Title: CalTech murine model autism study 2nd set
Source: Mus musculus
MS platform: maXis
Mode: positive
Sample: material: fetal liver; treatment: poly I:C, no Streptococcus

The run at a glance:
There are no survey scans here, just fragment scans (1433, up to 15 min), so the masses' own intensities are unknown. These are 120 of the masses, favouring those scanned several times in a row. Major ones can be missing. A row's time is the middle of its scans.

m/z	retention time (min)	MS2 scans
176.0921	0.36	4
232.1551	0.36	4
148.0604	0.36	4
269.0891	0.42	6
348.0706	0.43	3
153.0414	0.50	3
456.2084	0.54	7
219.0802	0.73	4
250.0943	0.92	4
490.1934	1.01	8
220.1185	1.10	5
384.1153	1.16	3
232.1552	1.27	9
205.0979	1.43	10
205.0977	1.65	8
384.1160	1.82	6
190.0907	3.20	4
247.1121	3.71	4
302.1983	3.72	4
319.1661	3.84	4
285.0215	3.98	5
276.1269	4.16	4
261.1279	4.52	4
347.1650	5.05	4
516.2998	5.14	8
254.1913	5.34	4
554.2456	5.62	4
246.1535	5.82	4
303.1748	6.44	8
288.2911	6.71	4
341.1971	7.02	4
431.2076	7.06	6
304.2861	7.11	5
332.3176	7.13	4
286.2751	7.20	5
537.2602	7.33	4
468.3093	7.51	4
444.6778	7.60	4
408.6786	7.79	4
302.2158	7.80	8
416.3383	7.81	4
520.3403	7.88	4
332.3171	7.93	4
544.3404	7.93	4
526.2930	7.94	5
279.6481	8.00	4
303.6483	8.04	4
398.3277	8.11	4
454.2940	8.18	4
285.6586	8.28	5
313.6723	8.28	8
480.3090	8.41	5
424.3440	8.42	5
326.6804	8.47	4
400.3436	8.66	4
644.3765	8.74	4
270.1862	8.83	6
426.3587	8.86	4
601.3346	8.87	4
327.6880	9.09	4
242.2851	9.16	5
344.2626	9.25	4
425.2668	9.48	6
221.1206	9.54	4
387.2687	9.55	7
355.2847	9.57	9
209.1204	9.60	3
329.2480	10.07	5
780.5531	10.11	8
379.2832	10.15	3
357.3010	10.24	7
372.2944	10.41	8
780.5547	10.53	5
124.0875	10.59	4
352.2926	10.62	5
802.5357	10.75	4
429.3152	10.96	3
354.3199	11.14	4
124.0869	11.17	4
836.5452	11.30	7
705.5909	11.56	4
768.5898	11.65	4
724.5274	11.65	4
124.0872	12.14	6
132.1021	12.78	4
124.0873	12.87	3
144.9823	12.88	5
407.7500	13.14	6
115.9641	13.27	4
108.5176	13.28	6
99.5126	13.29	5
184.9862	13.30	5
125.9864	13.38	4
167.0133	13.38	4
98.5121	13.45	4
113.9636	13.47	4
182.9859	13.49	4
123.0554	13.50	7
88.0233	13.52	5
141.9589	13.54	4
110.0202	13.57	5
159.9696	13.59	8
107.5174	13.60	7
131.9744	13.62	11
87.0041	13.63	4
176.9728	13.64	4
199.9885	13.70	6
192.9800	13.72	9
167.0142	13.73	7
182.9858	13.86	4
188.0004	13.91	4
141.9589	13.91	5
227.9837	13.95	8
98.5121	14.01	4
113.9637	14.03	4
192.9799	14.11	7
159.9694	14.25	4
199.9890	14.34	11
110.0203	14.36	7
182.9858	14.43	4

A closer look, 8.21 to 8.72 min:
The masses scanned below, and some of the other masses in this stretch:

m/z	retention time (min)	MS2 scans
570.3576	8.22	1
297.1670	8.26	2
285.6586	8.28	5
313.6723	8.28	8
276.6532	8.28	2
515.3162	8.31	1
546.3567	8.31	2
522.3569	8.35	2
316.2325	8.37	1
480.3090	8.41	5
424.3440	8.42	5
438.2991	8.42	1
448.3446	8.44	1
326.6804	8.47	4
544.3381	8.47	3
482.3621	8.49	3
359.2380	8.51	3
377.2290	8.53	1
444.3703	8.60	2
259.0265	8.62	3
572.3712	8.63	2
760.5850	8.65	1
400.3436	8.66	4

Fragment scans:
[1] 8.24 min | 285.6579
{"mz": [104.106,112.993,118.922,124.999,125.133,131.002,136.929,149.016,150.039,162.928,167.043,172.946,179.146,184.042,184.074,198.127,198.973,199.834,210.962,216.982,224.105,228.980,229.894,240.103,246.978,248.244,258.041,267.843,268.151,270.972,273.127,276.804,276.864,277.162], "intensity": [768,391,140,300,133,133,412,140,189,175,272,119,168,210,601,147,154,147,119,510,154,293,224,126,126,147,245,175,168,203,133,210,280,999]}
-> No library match. Formula: undetermined.

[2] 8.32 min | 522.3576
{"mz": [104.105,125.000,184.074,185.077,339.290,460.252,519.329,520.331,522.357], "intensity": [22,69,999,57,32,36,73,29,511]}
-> Composition C26H53NO7P+; not identified further.
Peak assignments: 522.357 precursor; 125.000 C2H6O4P+

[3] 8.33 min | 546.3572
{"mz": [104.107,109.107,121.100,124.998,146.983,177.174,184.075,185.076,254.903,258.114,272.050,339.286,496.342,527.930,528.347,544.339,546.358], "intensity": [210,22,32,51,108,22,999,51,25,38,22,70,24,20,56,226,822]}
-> C28H53NO7P+; most likely C28H52NO7P as [M+H]+. No structure assigned. Class: Glycerophospholipids.
Peak assignments: 546.358 precursor; 528.347 C28H51NO6P+ (loss of H2O); 184.075 C12H10NO+; 104.107 C5H14NO+

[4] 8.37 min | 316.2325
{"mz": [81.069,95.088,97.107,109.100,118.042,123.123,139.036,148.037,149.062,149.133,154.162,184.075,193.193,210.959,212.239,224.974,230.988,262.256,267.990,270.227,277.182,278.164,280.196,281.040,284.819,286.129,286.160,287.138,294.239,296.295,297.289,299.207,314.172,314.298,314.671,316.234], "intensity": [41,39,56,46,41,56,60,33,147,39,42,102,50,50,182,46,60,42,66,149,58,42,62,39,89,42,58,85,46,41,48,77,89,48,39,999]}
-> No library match. Formula: undetermined. Losses from the precursor: CH2O2 to 270.227. Low-mass fragments fit 109.100 C8H13+.

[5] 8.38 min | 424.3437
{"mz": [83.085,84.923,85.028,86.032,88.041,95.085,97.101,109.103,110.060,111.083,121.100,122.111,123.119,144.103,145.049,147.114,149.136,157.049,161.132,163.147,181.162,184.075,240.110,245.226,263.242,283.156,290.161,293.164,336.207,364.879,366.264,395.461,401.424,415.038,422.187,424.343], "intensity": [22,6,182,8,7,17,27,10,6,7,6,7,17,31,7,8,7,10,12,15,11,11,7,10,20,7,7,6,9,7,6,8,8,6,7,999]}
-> Composition C25H46NO4+; not identified further.
Peak assignments: 424.343 precursor; 245.226 C18H29+ (loss of C7H17NO4); 163.147 C12H19+; 161.132 C12H17+; 157.049 C7H9O4+; 97.101 C7H13+; 95.085 C7H11+; 85.028 C4H5O2+; 83.085 C6H11+

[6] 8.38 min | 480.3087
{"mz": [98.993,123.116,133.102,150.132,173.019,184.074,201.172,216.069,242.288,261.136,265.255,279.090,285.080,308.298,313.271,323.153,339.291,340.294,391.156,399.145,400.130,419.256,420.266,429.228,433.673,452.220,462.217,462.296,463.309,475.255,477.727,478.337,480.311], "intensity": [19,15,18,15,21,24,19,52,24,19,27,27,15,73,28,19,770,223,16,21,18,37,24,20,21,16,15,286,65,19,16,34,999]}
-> LPE 18:1, C23H46NO7P, [M+H]+; lysophosphatidylethanolamine by its class-specific fragments. The chain is known only by its carbons and double bonds.
Peak assignments: 480.311 precursor; 462.296 C23H45NO6P+ (loss of H2O); 419.256 C21H40O6P+ (loss of C2H7NO); 339.291 C21H39O3+ (loss of C2H8NO4P)

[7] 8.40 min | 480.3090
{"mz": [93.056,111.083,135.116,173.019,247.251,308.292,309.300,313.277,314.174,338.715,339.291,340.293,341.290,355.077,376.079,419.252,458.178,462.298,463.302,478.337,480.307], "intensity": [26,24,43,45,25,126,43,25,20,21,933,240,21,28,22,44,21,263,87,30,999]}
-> Lipid: LPE 18:1 (C23H46NO7P, [M+H]+). Double-bond position and branching are not determined.
Peak assignments: 480.307 precursor; 462.298 C23H45NO6P+ (loss of H2O); 339.291 C21H39O3+ (loss of C2H8NO4P); 135.116 C10H15+

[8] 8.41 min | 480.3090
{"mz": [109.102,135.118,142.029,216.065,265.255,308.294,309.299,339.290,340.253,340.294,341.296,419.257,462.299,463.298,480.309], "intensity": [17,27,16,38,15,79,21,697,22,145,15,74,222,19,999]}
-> [M+H]+ of LPE 18:1, C23H46NO7P (rule-based lipid annotation). Double-bond position and branching are not determined.
Peak assignments: 480.309 precursor; 462.299 C23H45NO6P+ (loss of H2O); 419.257 C21H40O6P+ (loss of C2H7NO); 339.290 C21H39O3+ (loss of C2H8NO4P); 308.294 C20H38NO+ (loss of C3H9O6P)

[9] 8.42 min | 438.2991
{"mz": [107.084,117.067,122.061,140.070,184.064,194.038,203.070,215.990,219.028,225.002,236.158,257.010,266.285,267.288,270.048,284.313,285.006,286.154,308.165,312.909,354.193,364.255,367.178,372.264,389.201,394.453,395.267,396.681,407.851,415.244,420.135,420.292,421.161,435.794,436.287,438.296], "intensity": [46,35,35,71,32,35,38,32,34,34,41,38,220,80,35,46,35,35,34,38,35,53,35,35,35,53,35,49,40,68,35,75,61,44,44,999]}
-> Ion formula probably C21H45NO6P+.

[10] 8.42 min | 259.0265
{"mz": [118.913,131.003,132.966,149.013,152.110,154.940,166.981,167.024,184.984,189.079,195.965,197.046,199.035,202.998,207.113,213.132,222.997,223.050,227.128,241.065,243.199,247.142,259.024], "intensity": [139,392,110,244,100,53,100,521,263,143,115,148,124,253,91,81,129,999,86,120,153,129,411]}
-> Likely iron adduct ion: FeC9H15O5+. A better scan would help confirm this.

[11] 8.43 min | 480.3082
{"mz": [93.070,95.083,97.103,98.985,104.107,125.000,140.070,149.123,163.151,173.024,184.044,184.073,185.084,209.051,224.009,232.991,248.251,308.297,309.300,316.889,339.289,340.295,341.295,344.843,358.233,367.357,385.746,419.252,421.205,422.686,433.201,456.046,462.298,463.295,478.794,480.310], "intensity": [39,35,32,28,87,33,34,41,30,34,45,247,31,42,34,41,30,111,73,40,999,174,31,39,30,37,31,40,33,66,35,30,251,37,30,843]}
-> Composition C23H47NO7P+; not identified further. Class: Glycerophospholipids.
Peak assignments: 480.310 precursor; 462.298 C23H45NO6P+ (loss of H2O); 339.289 C21H39O3+ (loss of C2H8NO4P); 184.073 C5H15NO4P+; 104.107 C5H14NO+

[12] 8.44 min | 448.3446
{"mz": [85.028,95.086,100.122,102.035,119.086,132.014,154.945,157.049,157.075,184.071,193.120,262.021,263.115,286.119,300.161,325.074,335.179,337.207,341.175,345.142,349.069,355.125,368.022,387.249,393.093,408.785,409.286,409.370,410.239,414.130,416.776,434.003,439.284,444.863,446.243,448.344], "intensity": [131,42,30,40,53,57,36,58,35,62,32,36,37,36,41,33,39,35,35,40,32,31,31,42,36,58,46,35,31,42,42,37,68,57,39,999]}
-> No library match. Formula: undetermined. Low-mass fragments fit 119.086 C9H11+, 95.086 C7H11+, 85.028 C4H5O2+.

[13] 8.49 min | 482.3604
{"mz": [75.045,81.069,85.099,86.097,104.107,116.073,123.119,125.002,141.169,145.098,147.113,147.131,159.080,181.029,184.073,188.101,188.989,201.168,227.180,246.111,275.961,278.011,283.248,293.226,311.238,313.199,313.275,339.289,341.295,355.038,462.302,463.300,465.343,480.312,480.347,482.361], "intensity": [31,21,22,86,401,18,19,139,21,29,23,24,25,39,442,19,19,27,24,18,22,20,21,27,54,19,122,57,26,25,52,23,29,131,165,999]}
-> Probably LPC O-16:0, C24H52NO6P, as [M+H]+. A better scan would help confirm this.
Peak assignments: 482.361 precursor; 339.289 C21H39O3+; 313.275 C19H37O3+; 293.226 C15H34O3P+ (loss of C9H19NO3); 227.180 C17H23+; 184.073 C5H15NO4P+; 159.080 C11H11O+; 104.107 C5H14NO+; 86.097 C5H12N+; 81.069 C6H9+; 75.045 C3H7O2+

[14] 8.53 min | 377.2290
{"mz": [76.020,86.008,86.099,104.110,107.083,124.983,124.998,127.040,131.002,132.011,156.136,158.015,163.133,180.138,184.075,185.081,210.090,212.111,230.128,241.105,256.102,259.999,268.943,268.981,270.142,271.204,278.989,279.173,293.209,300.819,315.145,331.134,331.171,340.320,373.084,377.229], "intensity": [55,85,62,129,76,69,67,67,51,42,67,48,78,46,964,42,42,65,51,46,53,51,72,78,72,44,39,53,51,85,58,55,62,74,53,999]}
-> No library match. Formula: undetermined. Low-mass fragments fit 163.133 C8H19O3+, 127.040 C6H7O3+.

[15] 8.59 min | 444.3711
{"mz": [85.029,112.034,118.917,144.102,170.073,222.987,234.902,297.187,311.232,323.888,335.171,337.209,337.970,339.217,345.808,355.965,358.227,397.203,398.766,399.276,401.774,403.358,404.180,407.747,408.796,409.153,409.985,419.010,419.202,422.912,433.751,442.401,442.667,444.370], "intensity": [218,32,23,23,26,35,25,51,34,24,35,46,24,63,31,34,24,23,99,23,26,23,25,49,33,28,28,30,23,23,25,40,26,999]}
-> Level 3: CAR 18:0;O | C25H49NO5 | [M+H]+.
Peak assignments: 444.370 precursor; 144.102 C7H14NO2+; 85.029 C4H5O2+

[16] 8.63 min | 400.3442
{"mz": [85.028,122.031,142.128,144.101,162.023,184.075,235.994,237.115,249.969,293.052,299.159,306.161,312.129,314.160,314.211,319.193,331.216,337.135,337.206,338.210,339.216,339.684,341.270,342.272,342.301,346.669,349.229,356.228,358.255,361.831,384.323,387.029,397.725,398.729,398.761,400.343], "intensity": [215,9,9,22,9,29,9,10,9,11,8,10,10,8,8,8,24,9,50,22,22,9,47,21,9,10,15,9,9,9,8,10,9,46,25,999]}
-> Fragments are those of a acylcarnitine. Mass fits CAR 16:0, C23H45NO4, as [M+H]+. Branching and the place of the chain on the backbone are not determined.
Peak assignments: 400.343 precursor; 342.301 C20H40NO3+ (loss of C3H6O); 341.270 C20H37O4+ (loss of C3H9N); 85.028 C4H5O2+

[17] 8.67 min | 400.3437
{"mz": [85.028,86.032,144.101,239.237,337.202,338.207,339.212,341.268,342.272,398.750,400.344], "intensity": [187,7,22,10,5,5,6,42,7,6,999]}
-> CAR 16:0, C23H45NO4, [M+H]+; acylcarnitine by its class-specific fragments. The spectrum gives chain length, not branching or attachment site.
Peak assignments: 400.344 precursor; 341.268 C20H37O4+ (loss of C3H9N); 239.237 C16H31O+ (loss of C7H15NO3); 144.101 C7H14NO2+; 85.028 C4H5O2+

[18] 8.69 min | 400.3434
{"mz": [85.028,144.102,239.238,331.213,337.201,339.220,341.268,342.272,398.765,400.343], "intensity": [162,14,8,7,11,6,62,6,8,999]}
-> acylcarnitine; CAR 16:0; C23H45NO4; [M+H]+. Branching and the place of the chain on the backbone are not determined.
Peak assignments: 400.343 precursor; 341.268 C20H37O4+ (loss of C3H9N); 239.238 C16H31O+ (loss of C7H15NO3); 144.102 C7H14NO2+; 85.028 C4H5O2+

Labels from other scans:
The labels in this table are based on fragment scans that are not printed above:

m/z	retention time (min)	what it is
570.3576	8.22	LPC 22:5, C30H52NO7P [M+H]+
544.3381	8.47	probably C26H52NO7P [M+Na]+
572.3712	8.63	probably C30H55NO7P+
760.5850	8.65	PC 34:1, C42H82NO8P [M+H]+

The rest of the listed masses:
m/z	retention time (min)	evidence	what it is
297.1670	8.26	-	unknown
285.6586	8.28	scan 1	unknown
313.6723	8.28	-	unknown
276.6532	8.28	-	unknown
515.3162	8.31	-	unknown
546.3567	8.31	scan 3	probably C28H52NO7P [M+H]+
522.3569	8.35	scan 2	C26H53NO7P+
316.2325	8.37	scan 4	unknown
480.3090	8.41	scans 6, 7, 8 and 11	LPE 18:1, C23H46NO7P [M+H]+
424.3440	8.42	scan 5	C25H46NO4+
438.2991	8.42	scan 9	tentatively C21H45NO6P+
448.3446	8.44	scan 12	unknown
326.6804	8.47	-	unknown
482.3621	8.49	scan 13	likely LPC O-16:0, C24H52NO6P [M+H]+
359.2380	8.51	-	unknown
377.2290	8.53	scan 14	unknown
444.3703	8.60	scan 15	CAR 18:0;O, C25H49NO5 [M+H]+
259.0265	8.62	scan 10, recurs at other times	probably an iron adduct ion (perhaps background, or a peak's tail)
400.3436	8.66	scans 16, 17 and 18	CAR 16:0, C23H45NO4 [M+H]+